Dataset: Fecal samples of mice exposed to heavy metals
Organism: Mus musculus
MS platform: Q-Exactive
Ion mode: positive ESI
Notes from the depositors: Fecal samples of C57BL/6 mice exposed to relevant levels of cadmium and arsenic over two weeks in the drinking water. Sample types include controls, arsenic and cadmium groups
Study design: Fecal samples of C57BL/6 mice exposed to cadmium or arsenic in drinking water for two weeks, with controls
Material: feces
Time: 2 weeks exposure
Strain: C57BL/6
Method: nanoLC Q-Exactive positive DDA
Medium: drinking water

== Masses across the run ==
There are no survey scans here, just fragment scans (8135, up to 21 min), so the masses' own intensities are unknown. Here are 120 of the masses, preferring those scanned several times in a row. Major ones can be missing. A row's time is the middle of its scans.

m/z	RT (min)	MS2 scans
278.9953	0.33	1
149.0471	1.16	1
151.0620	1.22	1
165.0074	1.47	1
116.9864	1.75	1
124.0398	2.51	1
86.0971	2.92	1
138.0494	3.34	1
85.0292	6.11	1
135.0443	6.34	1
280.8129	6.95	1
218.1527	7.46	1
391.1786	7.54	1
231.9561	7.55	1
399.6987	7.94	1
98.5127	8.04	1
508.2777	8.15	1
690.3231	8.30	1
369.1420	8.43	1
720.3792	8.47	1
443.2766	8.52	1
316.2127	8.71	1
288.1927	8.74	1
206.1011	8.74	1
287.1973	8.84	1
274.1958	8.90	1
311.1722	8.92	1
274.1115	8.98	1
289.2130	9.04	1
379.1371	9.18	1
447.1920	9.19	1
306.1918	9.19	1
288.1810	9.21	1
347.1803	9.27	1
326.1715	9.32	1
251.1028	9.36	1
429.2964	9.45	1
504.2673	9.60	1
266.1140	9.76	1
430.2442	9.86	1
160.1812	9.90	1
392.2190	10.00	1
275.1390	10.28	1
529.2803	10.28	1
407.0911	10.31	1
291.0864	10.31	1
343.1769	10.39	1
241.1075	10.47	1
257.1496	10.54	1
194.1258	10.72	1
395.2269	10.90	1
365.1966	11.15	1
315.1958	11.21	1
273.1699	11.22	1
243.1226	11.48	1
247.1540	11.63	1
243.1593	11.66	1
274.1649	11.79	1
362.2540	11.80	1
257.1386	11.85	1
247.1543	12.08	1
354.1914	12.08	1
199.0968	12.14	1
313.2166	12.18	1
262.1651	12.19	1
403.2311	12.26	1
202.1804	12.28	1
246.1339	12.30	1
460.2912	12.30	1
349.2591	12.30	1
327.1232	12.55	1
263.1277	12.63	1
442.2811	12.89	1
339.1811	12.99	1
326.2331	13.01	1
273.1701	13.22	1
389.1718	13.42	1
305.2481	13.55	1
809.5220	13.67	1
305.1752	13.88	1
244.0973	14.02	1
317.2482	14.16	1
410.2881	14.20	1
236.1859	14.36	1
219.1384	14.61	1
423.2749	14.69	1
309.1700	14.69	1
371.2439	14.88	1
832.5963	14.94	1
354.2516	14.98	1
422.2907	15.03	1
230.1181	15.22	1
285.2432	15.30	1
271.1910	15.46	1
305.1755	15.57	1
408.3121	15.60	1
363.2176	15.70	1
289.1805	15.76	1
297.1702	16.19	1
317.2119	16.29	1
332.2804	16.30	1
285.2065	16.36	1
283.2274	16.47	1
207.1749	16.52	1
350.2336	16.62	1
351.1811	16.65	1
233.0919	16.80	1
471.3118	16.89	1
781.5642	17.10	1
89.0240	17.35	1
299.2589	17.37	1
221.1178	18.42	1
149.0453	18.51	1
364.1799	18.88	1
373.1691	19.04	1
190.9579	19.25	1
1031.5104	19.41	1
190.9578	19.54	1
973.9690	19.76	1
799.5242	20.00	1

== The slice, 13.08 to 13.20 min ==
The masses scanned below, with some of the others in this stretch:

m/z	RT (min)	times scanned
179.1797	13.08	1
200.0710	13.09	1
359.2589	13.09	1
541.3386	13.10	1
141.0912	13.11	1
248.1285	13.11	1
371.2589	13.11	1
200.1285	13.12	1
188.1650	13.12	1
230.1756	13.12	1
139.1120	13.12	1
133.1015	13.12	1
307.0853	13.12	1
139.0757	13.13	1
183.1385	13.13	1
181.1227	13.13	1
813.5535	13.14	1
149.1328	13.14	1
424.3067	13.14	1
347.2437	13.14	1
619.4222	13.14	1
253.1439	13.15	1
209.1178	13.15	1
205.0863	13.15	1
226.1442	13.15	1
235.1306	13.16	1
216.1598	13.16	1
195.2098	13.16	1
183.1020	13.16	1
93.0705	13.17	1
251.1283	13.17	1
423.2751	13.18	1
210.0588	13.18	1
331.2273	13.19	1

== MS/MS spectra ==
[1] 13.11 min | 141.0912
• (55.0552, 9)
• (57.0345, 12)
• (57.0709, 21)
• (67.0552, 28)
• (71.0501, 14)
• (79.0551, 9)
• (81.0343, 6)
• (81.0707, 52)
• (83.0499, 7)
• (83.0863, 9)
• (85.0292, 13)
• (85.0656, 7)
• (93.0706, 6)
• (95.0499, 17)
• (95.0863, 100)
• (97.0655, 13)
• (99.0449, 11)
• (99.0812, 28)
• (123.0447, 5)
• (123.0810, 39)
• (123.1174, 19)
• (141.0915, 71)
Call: Likely formula C8H12O2 ([M+H]+, ion C8H13O2+). Confidence 0.82.
Assigned peaks:
- m/z 55.0552 C4H7+ (loss of C4H6O2)
- m/z 57.0345 C3H5O+ (loss of C5H8O)
- m/z 57.0709 C4H9+ (loss of C4H4O2)
- m/z 67.0552 C5H7+ (loss of C3H6O2)
- m/z 71.0501 C4H7O+ (loss of C4H6O)
- m/z 79.0551 C6H7+ (loss of C2H6O2)
- m/z 81.0343 C5H5O+ (loss of C3H8O)
- m/z 81.0707 C6H9+ (loss of C2H4O2)
- m/z 83.0499 C5H7O+ (loss of C3H6O)
- m/z 83.0863 C6H11+ (loss of C2H2O2)
- m/z 85.0292 C4H5O2+ (loss of C4H8)
- m/z 85.0656 C5H9O+ (loss of C3H4O)
- m/z 93.0706 C7H9+ (loss of CH4O2)
- m/z 95.0499 C6H7O+ (loss of C2H6O)
- m/z 95.0863 C7H11+ (loss of CH2O2)
- m/z 97.0655 C6H9O+ (loss of C2H4O)
- m/z 99.0449 C5H7O2+ (loss of C3H6)
- m/z 99.0812 C6H11O+ (loss of C2H2O)
- m/z 123.0810 C8H11O+ (loss of H2O)
- m/z 141.0915 precursor

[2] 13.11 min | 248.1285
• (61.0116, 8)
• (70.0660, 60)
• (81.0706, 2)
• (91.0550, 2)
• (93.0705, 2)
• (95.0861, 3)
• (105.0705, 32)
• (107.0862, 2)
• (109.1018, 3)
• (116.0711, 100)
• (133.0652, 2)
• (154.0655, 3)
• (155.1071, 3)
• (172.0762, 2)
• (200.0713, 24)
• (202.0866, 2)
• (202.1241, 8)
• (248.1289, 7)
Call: [M+H]+ of C14H17NO3; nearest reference O=C(O)C1CCCN1C(=O)CCc1ccccc1, or a close isomer.
Assigned peaks:
- m/z 70.0660 C4H8N+
- m/z 91.0550 C7H7+
- m/z 105.0705 C8H9+
- m/z 116.0711 C5H10NO2+
- m/z 133.0652 C9H9O+
- m/z 202.1241 C13H16NO+ (loss of CH2O2)
- m/z 248.1289 precursor

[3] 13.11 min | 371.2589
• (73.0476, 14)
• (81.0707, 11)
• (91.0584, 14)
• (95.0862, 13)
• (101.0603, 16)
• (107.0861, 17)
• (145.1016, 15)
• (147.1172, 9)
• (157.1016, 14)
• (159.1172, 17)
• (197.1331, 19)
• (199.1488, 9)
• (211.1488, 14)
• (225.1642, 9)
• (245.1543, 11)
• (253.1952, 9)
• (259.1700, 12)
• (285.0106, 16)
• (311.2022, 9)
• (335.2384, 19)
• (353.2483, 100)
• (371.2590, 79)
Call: Composition C24H35O3+; not identified further. Confidence 1.00. Class: Steroids and steroid derivatives.
Assigned peaks:
- m/z 81.0707 C6H9+
- m/z 95.0862 C7H11+
- m/z 101.0603 C5H9O2+
- m/z 107.0861 C8H11+
- m/z 145.1016 C11H13+
- m/z 147.1172 C11H15+
- m/z 157.1016 C12H13+
- m/z 159.1172 C12H15+
- m/z 197.1331 C15H17+
- m/z 199.1488 C15H19+
- m/z 211.1488 C16H19+
- m/z 225.1642 C17H21+
- m/z 245.1543 C16H21O2+
- m/z 253.1952 C19H25+
- m/z 259.1700 C17H23O2+
- m/z 311.2022 C21H27O2+ (loss of C3H8O)
- m/z 335.2384 C24H31O+ (loss of 2 H2O)
- m/z 353.2483 C24H33O2+ (loss of H2O)
- m/z 371.2590 precursor

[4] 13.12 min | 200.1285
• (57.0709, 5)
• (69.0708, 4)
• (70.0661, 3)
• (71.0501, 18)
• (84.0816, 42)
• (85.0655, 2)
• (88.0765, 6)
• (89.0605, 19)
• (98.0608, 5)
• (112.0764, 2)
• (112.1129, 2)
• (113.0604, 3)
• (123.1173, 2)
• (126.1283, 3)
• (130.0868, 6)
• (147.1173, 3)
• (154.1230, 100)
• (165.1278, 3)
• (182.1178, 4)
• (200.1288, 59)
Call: Composition C10H18NO3+; not identified further. Confidence 1.00.
Assigned peaks:
- m/z 57.0709 C4H9+
- m/z 71.0501 C4H7O+
- m/z 84.0816 C5H10N+
- m/z 88.0765 C4H10NO+
- m/z 89.0605 C4H9O2+
- m/z 98.0608 C5H8NO+
- m/z 130.0868 C6H12NO2+ (loss of C4H6O)
- m/z 154.1230 C9H16NO+ (loss of CH2O2)
- m/z 182.1178 C10H16NO2+ (loss of H2O)
- m/z 200.1288 precursor

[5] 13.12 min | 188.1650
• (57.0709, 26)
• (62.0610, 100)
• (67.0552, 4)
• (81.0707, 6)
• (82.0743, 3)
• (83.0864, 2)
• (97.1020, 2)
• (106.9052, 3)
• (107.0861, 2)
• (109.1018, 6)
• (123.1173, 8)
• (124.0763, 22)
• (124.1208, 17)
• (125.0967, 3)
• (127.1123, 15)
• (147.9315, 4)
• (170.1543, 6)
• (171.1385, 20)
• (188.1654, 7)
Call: Likely formula C10H21NO2 ([M+H]+, ion C10H22NO2+). Confidence 0.99.
Ranked candidates for C10H21NO2 [M+H]+:
- NAE 8:0, CCCCCCCC(=O)NCCO: 49%
- something else: 51%
Assigned peaks:
- m/z 57.0709 C4H9+
- m/z 62.0610 C2H8NO+
- m/z 67.0552 C5H7+
- m/z 81.0707 C6H9+
- m/z 109.1018 C8H13+
- m/z 123.1173 C9H15+
- m/z 127.1123 C8H15O+ (loss of C2H7NO)
- m/z 170.1543 C10H20NO+ (loss of H2O)
- m/z 171.1385 C10H19O2+ (loss of NH3)
- m/z 188.1654 precursor

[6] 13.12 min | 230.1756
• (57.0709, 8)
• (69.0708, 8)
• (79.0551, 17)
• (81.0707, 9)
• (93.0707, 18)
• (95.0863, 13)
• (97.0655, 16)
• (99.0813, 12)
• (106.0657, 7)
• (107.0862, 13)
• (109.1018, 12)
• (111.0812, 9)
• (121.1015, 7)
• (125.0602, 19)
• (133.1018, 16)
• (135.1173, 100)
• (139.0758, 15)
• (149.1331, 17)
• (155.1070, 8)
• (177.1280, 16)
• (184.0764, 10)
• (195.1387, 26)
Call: Likely formula C12H20O3 ([M+NH4]+, ion C12H24NO3+). Confidence 0.97.
Ranked candidates for C12H20O3 [M+NH4]+:
- Dihydrojasmonic Acid, CCCCCC1C(=O)CCC1CC(=O)O: 33%
- something else: 67%
Assigned peaks:
- m/z 57.0709 C4H9+
- m/z 69.0708 C5H9+
- m/z 79.0551 C6H7+
- m/z 81.0707 C6H9+
- m/z 93.0707 C7H9+
- m/z 95.0863 C7H11+
- m/z 97.0655 C6H9O+
- m/z 99.0813 C6H11O+
- m/z 107.0862 C8H11+
- m/z 109.1018 C8H13+
- m/z 111.0812 C7H11O+
- m/z 121.1015 C9H13+
- m/z 125.0602 C7H9O2+
- m/z 133.1018 C10H13+
- m/z 135.1173 C10H15+
- m/z 149.1331 C11H17+
- m/z 155.1070 C9H15O2+ (loss of C3H9NO)
- m/z 177.1280 C12H17O+ (loss of 2 H2O + NH3)
- m/z 195.1387 C12H19O2+ (loss of H2O + NH3)

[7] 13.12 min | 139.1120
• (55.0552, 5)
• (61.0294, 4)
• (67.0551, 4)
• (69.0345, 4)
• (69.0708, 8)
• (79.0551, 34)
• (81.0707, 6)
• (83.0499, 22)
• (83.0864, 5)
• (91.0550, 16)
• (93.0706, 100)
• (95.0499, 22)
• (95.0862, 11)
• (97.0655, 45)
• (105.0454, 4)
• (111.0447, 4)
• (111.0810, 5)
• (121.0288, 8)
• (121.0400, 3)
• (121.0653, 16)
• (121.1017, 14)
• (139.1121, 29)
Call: Composition C9H15O+; not identified further. Confidence 1.00.
Assigned peaks:
- m/z 55.0552 C4H7+ (loss of C5H8O)
- m/z 69.0345 C4H5O+ (loss of C5H10)
- m/z 69.0708 C5H9+ (loss of C4H6O)
- m/z 79.0551 C6H7+ (loss of C3H8O)
- m/z 81.0707 C6H9+ (loss of C3H6O)
- m/z 83.0499 C5H7O+ (loss of C4H8)
- m/z 83.0864 C6H11+ (loss of C3H4O)
- m/z 91.0550 C7H7+
- m/z 93.0706 C7H9+ (loss of C2H6O)
- m/z 95.0499 C6H7O+ (loss of C3H8)
- m/z 95.0862 C7H11+ (loss of C2H4O)
- m/z 97.0655 C6H9O+ (loss of C3H6)
- m/z 111.0810 C7H11O+ (loss of C2H4)
- m/z 121.1017 C9H13+ (loss of H2O)
- m/z 139.1121 precursor

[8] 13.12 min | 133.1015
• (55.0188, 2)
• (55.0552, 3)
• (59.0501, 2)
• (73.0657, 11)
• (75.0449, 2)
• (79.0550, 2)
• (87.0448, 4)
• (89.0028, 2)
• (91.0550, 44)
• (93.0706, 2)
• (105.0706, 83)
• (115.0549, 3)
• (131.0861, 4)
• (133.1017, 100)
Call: Composition C10H13+; not identified further. Confidence 1.00.
Assigned peaks:
- m/z 91.0550 C7H7+ (loss of C3H6)
- m/z 105.0706 C8H9+ (loss of C2H4)
- m/z 133.1017 precursor

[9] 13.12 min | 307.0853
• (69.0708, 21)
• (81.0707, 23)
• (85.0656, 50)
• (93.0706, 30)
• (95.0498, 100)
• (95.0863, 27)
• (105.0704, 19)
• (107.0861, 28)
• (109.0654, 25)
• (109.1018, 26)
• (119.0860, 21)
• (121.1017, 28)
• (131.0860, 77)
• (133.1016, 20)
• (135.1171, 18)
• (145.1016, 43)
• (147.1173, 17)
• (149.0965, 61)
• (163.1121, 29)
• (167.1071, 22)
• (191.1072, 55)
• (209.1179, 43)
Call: Best ion formula, uncertain: C12H19O7S+. Confidence 0.55.
Ranked candidates for C12H18O7S [M+H]+:
- Sulfo jasmonate, O=C(O)CC1CCC(=O)C1CC=CCCOS(=O)(=O)O: 24%
- CC(C=CCC1C(=O)CCC1CC(=O)O)OS(=O)(=O)O: 6%
- something else: 70%
Assigned peaks:
- m/z 69.0708 C5H9+
- m/z 81.0707 C6H9+
- m/z 85.0656 C5H9O+
- m/z 93.0706 C7H9+
- m/z 95.0498 C6H7O+
- m/z 95.0863 C7H11+
- m/z 105.0704 C8H9+
- m/z 107.0861 C8H11+
- m/z 109.0654 C7H9O+
- m/z 109.1018 C8H13+
- m/z 119.0860 C9H11+
- m/z 121.1017 C9H13+
- m/z 131.0860 C10H11+
- m/z 133.1016 C10H13+
- m/z 135.1171 C10H15+
- m/z 145.1016 C11H13+
- m/z 147.1173 C11H15+
- m/z 149.0965 C10H13O+
- m/z 163.1121 C11H15O+
- m/z 167.1071 C10H15O2+
- m/z 209.1179 C12H17O3+ (loss of H2O4S)

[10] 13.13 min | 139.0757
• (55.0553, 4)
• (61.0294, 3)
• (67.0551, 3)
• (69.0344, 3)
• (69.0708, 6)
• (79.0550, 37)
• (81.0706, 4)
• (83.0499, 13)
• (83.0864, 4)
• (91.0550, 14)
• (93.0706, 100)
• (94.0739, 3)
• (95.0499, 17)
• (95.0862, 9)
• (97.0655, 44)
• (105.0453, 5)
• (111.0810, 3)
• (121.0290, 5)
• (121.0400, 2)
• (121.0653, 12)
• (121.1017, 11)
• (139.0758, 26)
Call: Composition C8H11O2+; not identified further. Confidence 1.00.
Assigned peaks:
- m/z 69.0708 C5H9+ (loss of C3H2O2)
- m/z 79.0550 C6H7+ (loss of C2H4O2)
- m/z 83.0499 C5H7O+ (loss of C3H4O)
- m/z 91.0550 C7H7+ (loss of CH4O2)
- m/z 93.0706 C7H9+ (loss of CH2O2)
- m/z 95.0499 C6H7O+ (loss of C2H4O)
- m/z 95.0862 C7H11+ (loss of CO2)
- m/z 97.0655 C6H9O+ (loss of C2H2O)
- m/z 121.0653 C8H9O+ (loss of H2O)
- m/z 139.0758 precursor

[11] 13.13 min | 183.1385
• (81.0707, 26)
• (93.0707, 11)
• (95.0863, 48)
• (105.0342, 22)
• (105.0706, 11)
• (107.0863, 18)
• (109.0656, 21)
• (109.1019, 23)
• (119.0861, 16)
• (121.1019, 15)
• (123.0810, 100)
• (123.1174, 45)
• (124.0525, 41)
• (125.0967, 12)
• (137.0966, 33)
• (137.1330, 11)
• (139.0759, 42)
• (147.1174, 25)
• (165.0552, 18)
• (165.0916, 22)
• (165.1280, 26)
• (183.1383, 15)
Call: Likely formula C11H18O2 ([M+H]+, ion C11H19O2+). Confidence 0.94.
Assigned peaks:
- m/z 81.0707 C6H9+
- m/z 93.0707 C7H9+ (loss of C4H10O2)
- m/z 95.0863 C7H11+ (loss of C4H8O2)
- m/z 105.0706 C8H9+
- m/z 107.0863 C8H11+ (loss of C3H8O2)
- m/z 109.0656 C7H9O+ (loss of C4H10O)
- m/z 109.1019 C8H13+ (loss of C3H6O2)
- m/z 119.0861 C9H11+
- m/z 121.1019 C9H13+ (loss of C2H6O2)
- m/z 123.0810 C8H11O+ (loss of C3H8O)
- m/z 123.1174 C9H15+ (loss of C2H4O2)
- m/z 125.0967 C8H13O+ (loss of C3H6O)
- m/z 137.0966 C9H13O+ (loss of C2H6O)
- m/z 137.1330 C10H17+ (loss of CH2O2)
- m/z 139.0759 C8H11O2+ (loss of C3H8)
- m/z 147.1174 C11H15+ (loss of 2 H2O)
- m/z 165.1280 C11H17O+ (loss of H2O)
- m/z 183.1383 precursor

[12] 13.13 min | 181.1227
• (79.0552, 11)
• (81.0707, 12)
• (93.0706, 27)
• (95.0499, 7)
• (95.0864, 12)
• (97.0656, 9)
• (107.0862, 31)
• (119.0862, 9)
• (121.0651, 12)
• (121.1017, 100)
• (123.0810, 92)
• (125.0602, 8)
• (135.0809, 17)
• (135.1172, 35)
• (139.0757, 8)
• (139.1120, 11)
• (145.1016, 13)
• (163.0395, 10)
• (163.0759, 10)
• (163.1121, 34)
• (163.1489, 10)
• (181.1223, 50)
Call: Composition C11H17O2+; not identified further. Confidence 1.00.
Assigned peaks:
- m/z 79.0552 C6H7+
- m/z 81.0707 C6H9+
- m/z 93.0706 C7H9+ (loss of C4H8O2)
- m/z 95.0499 C6H7O+ (loss of C5H10O)
- m/z 95.0864 C7H11+ (loss of C4H6O2)
- m/z 97.0656 C6H9O+ (loss of C5H8O)
- m/z 107.0862 C8H11+ (loss of C3H6O2)
- m/z 119.0862 C9H11+ (loss of C2H6O2)
- m/z 121.0651 C8H9O+ (loss of C3H8O)
- m/z 121.1017 C9H13+ (loss of C2H4O2)
- m/z 123.0810 C8H11O+ (loss of C3H6O)
- m/z 125.0602 C7H9O2+ (loss of C4H8)
- m/z 135.0809 C9H11O+ (loss of C2H6O)
- m/z 135.1172 C10H15+ (loss of CH2O2)
- m/z 139.0757 C8H11O2+ (loss of C3H6)
- m/z 139.1120 C9H15O+ (loss of C2H2O)
- m/z 145.1016 C11H13+ (loss of 2 H2O)
- m/z 163.1121 C11H15O+ (loss of H2O)
- m/z 181.1223 precursor

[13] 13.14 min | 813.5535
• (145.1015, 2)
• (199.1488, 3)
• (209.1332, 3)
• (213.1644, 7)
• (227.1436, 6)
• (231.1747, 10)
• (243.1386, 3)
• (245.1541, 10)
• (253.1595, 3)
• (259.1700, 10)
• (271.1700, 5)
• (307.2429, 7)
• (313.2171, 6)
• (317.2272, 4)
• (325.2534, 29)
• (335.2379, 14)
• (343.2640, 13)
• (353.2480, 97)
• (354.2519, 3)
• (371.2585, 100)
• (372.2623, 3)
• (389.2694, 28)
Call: Composition C48H77O10+; not identified further. Confidence 1.00. Class: Steroids and steroid derivatives.
Assigned peaks:
- m/z 213.1644 C16H21+
- m/z 227.1436 C16H19O+
- m/z 231.1747 C16H23O+
- m/z 245.1541 C16H21O2+
- m/z 259.1700 C17H23O2+
- m/z 271.1700 C18H23O2+
- m/z 307.2429 C23H31+
- m/z 313.2171 C21H29O2+
- m/z 317.2272 C24H29+
- m/z 325.2534 C23H33O+
- m/z 335.2379 C24H31O+
- m/z 343.2640 C23H35O2+
- m/z 353.2480 C24H33O2+
- m/z 371.2585 C24H35O3+
- m/z 389.2694 C24H37O4+

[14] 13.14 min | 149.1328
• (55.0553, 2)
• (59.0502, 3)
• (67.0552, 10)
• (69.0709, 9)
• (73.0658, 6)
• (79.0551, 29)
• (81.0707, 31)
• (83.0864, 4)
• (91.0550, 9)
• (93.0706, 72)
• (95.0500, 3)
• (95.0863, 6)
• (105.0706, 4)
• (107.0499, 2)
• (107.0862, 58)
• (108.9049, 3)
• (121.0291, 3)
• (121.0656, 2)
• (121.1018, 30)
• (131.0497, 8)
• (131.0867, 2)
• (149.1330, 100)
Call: Composition C11H17+; not identified further. Confidence 1.00.
Assigned peaks:
- m/z 67.0552 C5H7+ (loss of C6H10)
- m/z 69.0709 C5H9+ (loss of C6H8)
- m/z 79.0551 C6H7+ (loss of C5H10)
- m/z 81.0707 C6H9+ (loss of C5H8)
- m/z 83.0864 C6H11+ (loss of C5H6)
- m/z 91.0550 C7H7+ (loss of C4H10)
- m/z 93.0706 C7H9+ (loss of C4H8)
- m/z 95.0863 C7H11+ (loss of C4H6)
- m/z 105.0706 C8H9+ (loss of C3H8)
- m/z 107.0862 C8H11+ (loss of C3H6)
- m/z 121.1018 C9H13+ (loss of C2H4)
- m/z 149.1330 precursor

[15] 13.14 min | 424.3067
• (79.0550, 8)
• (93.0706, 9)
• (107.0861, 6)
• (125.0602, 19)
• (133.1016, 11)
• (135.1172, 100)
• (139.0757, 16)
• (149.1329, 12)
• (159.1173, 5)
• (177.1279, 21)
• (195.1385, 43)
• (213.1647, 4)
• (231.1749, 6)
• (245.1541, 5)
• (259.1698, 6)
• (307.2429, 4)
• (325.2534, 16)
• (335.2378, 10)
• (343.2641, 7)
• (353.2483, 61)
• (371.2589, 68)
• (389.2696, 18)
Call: Composition C24H42NO5+; not identified further. Confidence 0.98.
Assigned peaks:
- m/z 79.0550 C6H7+
- m/z 93.0706 C7H9+
- m/z 107.0861 C8H11+
- m/z 125.0602 C7H9O2+
- m/z 133.1016 C10H13+
- m/z 135.1172 C10H15+
- m/z 139.0757 C8H11O2+
- m/z 149.1329 C11H17+
- m/z 159.1173 C12H15+
- m/z 177.1279 C12H17O+
- m/z 195.1385 C12H19O2+
- m/z 213.1647 C16H21+
- m/z 231.1749 C16H23O+
- m/z 325.2534 C23H33O+
- m/z 335.2378 C24H31O+
- m/z 343.2641 C23H35O2+
- m/z 353.2483 C24H33O2+
- m/z 371.2589 C24H35O3+ (loss of 2 H2O + NH3)
- m/z 389.2696 C24H37O4+ (loss of H2O + NH3)

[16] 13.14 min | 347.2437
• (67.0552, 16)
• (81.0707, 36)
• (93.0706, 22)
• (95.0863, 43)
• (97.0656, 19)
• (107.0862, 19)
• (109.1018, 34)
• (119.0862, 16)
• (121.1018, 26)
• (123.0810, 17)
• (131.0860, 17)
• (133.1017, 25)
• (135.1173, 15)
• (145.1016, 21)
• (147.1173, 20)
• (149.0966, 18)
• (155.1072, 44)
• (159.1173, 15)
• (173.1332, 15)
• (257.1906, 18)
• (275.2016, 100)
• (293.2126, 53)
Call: Likely formula C18H34O6 ([M+H]+, ion C18H35O6+). Confidence 0.97. Class: Fatty Acyls.
Assigned peaks:
- m/z 67.0552 C5H7+
- m/z 81.0707 C6H9+
- m/z 93.0706 C7H9+
- m/z 95.0863 C7H11+
- m/z 97.0656 C6H9O+
- m/z 107.0862 C8H11+
- m/z 109.1018 C8H13+
- m/z 119.0862 C9H11+
- m/z 121.1018 C9H13+
- m/z 123.0810 C8H11O+
- m/z 131.0860 C10H11+
- m/z 133.1017 C10H13+
- m/z 135.1173 C10H15+
- m/z 145.1016 C11H13+
- m/z 147.1173 C11H15+
- m/z 149.0966 C10H13O+
- m/z 155.1072 C9H15O2+
- m/z 159.1173 C12H15+
- m/z 173.1332 C13H17+
- m/z 257.1906 C18H25O+
- m/z 275.2016 C18H27O2+
- m/z 293.2126 C18H29O3+ (loss of 3 H2O)

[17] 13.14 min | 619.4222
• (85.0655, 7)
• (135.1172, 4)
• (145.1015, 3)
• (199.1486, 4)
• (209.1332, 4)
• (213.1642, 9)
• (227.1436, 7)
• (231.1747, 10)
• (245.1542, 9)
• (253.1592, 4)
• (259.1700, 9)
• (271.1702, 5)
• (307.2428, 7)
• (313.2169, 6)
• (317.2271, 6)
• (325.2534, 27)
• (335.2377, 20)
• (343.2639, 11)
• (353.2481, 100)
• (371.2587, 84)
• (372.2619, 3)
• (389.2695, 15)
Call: Likely formula C36H58O8 ([M+H]+, ion C36H59O8+). Confidence 0.81.
Assigned peaks:
- m/z 85.0655 C5H9O+
- m/z 199.1486 C15H19+
- m/z 213.1642 C16H21+
- m/z 227.1436 C16H19O+
- m/z 231.1747 C16H23O+
- m/z 245.1542 C16H21O2+
- m/z 259.1700 C17H23O2+
- m/z 271.1702 C18H23O2+
- m/z 307.2428 C23H31+
- m/z 313.2169 C21H29O2+
- m/z 317.2271 C24H29+
- m/z 325.2534 C23H33O+
- m/z 335.2377 C24H31O+
- m/z 343.2639 C23H35O2+
- m/z 353.2481 C24H33O2+
- m/z 371.2587 C24H35O3+
- m/z 389.2695 C24H37O4+

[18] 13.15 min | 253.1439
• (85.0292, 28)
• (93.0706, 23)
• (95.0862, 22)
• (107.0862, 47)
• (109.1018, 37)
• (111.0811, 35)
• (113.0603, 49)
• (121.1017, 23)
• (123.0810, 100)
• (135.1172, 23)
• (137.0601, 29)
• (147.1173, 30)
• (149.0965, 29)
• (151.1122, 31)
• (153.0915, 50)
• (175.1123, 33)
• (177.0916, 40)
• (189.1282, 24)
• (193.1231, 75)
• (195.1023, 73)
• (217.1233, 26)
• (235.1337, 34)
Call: Composition C14H21O4+; not identified further. Confidence 0.99.
Assigned peaks:
- m/z 85.0292 C4H5O2+
- m/z 93.0706 C7H9+
- m/z 95.0862 C7H11+
- m/z 107.0862 C8H11+
- m/z 109.1018 C8H13+
- m/z 111.0811 C7H11O+
- m/z 113.0603 C6H9O2+
- m/z 121.1017 C9H13+
- m/z 123.0810 C8H11O+
- m/z 135.1172 C10H15+
- m/z 137.0601 C8H9O2+
- m/z 147.1173 C11H15+
- m/z 149.0965 C10H13O+
- m/z 151.1122 C10H15O+
- m/z 153.0915 C9H13O2+
- m/z 175.1123 C12H15O+ (loss of C2H6O3)
- m/z 177.0916 C11H13O2+ (loss of C3H8O2)
- m/z 189.1282 C13H17O+ (loss of CH2O2 + H2O)
- m/z 193.1231 C12H17O2+ (loss of C2H4O2)
- m/z 195.1023 C11H15O3+ (loss of C3H6O)
- m/z 217.1233 C14H17O2+ (loss of 2 H2O)
- m/z 235.1337 C14H19O3+ (loss of H2O)

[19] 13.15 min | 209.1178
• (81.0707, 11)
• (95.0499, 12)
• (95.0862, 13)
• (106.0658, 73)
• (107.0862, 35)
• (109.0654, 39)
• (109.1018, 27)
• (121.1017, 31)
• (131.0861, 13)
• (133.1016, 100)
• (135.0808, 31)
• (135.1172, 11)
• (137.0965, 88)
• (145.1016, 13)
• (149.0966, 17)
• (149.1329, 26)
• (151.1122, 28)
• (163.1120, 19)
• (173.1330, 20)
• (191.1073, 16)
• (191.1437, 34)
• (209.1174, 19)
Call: Composition C12H17O3+; not identified further. Confidence 0.99.
Assigned peaks:
- m/z 81.0707 C6H9+
- m/z 95.0499 C6H7O+
- m/z 95.0862 C7H11+
- m/z 107.0862 C8H11+
- m/z 109.0654 C7H9O+
- m/z 109.1018 C8H13+
- m/z 121.1017 C9H13+ (loss of C3H4O3)
- m/z 131.0861 C10H11+ (loss of C2H6O3)
- m/z 133.1016 C10H13+ (loss of C2H4O3)
- m/z 135.0808 C9H11O+ (loss of C3H6O2)
- m/z 135.1172 C10H15+ (loss of C2H2O3)
- m/z 137.0965 C9H13O+ (loss of C3H4O2)
- m/z 145.1016 C11H13+ (loss of CH2O2 + H2O)
- m/z 149.0966 C10H13O+ (loss of C2H4O2)
- m/z 151.1122 C10H15O+ (loss of C2H2O2)
- m/z 163.1120 C11H15O+ (loss of CH2O2)
- m/z 191.1073 C12H15O2+ (loss of H2O)
- m/z 209.1174 precursor

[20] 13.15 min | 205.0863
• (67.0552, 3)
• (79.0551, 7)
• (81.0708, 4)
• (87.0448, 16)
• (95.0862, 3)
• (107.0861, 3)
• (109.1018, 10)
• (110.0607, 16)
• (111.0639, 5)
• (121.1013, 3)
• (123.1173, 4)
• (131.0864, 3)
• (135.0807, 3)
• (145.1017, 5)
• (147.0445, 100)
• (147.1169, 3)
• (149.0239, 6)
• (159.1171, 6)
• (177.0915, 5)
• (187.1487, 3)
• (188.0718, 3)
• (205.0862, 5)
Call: Composition C12H13O3+; not identified further. Confidence 0.99.
Assigned peaks:
- m/z 79.0551 C6H7+
- m/z 87.0448 C4H7O2+
- m/z 147.0445 C9H7O2+ (loss of C3H6O)
- m/z 149.0239 C8H5O3+ (loss of C4H8)
- m/z 177.0915 C11H13O2+ (loss of CO)
- m/z 205.0862 precursor

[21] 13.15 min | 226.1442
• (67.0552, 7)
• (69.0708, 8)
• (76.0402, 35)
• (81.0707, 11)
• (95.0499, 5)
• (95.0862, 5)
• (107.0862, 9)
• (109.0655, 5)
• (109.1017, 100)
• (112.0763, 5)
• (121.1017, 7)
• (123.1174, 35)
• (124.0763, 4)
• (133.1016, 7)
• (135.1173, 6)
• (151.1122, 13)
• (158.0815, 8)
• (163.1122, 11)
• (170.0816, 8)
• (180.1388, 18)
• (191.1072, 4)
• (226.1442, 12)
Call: Composition C12H20NO3+; not identified further. Confidence 1.00. Class: Carboxylic acids and derivatives.
Assigned peaks:
- m/z 67.0552 C5H7+
- m/z 69.0708 C5H9+
- m/z 76.0402 C2H6NO2+
- m/z 81.0707 C6H9+
- m/z 95.0499 C6H7O+
- m/z 95.0862 C7H11+
- m/z 107.0862 C8H11+
- m/z 109.0655 C7H9O+
- m/z 109.1017 C8H13+
- m/z 112.0763 C6H10NO+
- m/z 121.1017 C9H13+
- m/z 123.1174 C9H15+
- m/z 124.0763 C7H10NO+
- m/z 133.1016 C10H13+ (loss of C2H7NO3)
- m/z 135.1173 C10H15+ (loss of C2H5NO3)
- m/z 151.1122 C10H15O+ (loss of C2H5NO2)
- m/z 158.0815 C7H12NO3+ (loss of C5H8)
- m/z 163.1122 C11H15O+ (loss of CH5NO2)
- m/z 170.0816 C8H12NO3+ (loss of C4H8)
- m/z 180.1388 C11H18NO+ (loss of CH2O2)
- m/z 191.1072 C12H15O2+ (loss of H2O + NH3)
- m/z 226.1442 precursor

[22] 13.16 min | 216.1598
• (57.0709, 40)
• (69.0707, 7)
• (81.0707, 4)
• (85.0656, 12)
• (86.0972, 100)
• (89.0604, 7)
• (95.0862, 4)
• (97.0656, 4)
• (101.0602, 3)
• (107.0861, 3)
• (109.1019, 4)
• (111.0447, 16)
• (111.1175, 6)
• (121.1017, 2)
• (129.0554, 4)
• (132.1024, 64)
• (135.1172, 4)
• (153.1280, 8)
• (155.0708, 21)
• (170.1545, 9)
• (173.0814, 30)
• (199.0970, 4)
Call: Likely formula C11H21NO3 ([M+H]+, ion C11H22NO3+). Confidence 0.99. Class: Carboxylic acids and derivatives.
Assigned peaks:
- m/z 57.0709 C4H9+
- m/z 69.0707 C5H9+
- m/z 81.0707 C6H9+
- m/z 85.0656 C5H9O+
- m/z 86.0972 C5H12N+
- m/z 109.1019 C8H13+
- m/z 111.0447 C6H7O2+
- m/z 111.1175 C8H15+
- m/z 132.1024 C6H14NO2+ (loss of C5H8O)
- m/z 153.1280 C10H17O+ (loss of CH5NO2)
- m/z 170.1545 C10H20NO+ (loss of CH2O2)

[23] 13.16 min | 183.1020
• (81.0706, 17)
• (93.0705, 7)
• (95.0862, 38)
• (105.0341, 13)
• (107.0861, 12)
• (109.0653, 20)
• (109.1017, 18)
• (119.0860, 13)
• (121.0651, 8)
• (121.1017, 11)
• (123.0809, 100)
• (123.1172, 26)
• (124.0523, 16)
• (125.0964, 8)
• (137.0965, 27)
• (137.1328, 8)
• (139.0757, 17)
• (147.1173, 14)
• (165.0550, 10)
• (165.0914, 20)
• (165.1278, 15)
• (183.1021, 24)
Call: Likely formula C10H14O3 ([M+H]+, ion C10H15O3+). Confidence 0.79.
Assigned peaks:
- m/z 81.0706 C6H9+
- m/z 93.0705 C7H9+ (loss of C3H6O3)
- m/z 95.0862 C7H11+ (loss of C3H4O3)
- m/z 105.0341 C7H5O+
- m/z 107.0861 C8H11+ (loss of C2H4O3)
- m/z 109.0653 C7H9O+ (loss of C3H6O2)
- m/z 109.1017 C8H13+ (loss of C2H2O3)
- m/z 119.0860 C9H11+ (loss of CH2O2 + H2O)
- m/z 121.0651 C8H9O+ (loss of C2H6O2)
- m/z 121.1017 C9H13+ (loss of CH2O3)
- m/z 123.0809 C8H11O+ (loss of C2H4O2)
- m/z 124.0523 C7H8O2+•
- m/z 125.0964 C8H13O+ (loss of C2H2O2)
- m/z 137.0965 C9H13O+ (loss of CH2O2)
- m/z 139.0757 C8H11O2+ (loss of C2H4O)
- m/z 165.0914 C10H13O2+ (loss of H2O)
- m/z 183.1021 precursor

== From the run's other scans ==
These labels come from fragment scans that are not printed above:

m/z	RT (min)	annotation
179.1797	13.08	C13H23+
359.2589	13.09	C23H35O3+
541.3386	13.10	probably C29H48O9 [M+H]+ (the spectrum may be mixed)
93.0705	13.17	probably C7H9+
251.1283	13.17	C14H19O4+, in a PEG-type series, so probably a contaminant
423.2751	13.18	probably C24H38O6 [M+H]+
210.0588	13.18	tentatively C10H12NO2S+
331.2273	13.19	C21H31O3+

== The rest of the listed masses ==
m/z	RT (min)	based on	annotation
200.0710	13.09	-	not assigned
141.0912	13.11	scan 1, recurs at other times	probably C8H12O2 [M+H]+ (perhaps background, or a peak's tail)
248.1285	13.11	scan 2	tentatively O=C(O)C1CCCN1C(=O)CCc1ccccc1 or an isomer, C14H17NO3 [M+H]+
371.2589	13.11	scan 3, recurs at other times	C24H35O3+ (perhaps background, or a peak's tail)
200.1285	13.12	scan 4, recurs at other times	C10H18NO3+ (perhaps background, or a peak's tail)
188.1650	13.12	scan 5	probably C10H21NO2 [M+H]+
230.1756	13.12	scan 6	probably C12H20O3 [M+NH4]+
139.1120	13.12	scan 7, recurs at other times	C9H15O+ (perhaps background, or a peak's tail)
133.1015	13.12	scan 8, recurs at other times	C10H13+ (perhaps background, or a peak's tail)
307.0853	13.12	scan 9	tentatively C12H19O7S+
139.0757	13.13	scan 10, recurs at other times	C8H11O2+ (perhaps background, or a peak's tail)
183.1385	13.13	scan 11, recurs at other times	probably C11H18O2 [M+H]+ (perhaps background, or a peak's tail)
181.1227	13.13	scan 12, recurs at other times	C11H17O2+ (perhaps background, or a peak's tail)
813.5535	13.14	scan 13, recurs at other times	C48H77O10+ (perhaps background, or a peak's tail)
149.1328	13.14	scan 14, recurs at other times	C11H17+ (perhaps background, or a peak's tail)
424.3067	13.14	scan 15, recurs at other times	C24H42NO5+ (perhaps background, or a peak's tail)
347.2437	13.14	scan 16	probably C18H34O6 [M+H]+
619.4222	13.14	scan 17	probably C36H58O8 [M+H]+
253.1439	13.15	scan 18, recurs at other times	C14H21O4+ (perhaps background, or a peak's tail)
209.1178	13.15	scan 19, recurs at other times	C12H17O3+ (perhaps background, or a peak's tail)
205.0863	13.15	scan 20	C12H13O3+
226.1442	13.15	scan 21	C12H20NO3+
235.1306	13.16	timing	probably [M+Na]+ of the molecule that gives 230.1756 (C12H20O3)
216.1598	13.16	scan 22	probably C11H21NO3 [M+H]+
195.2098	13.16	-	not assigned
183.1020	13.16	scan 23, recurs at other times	probably C10H14O3 [M+H]+ (perhaps background, or a peak's tail)

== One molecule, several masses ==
- At 13.12 min, 2 masses probably come from one molecule, C12H20O3: 230.1756 [M+NH4]+ and 235.1306 [M+Na]+.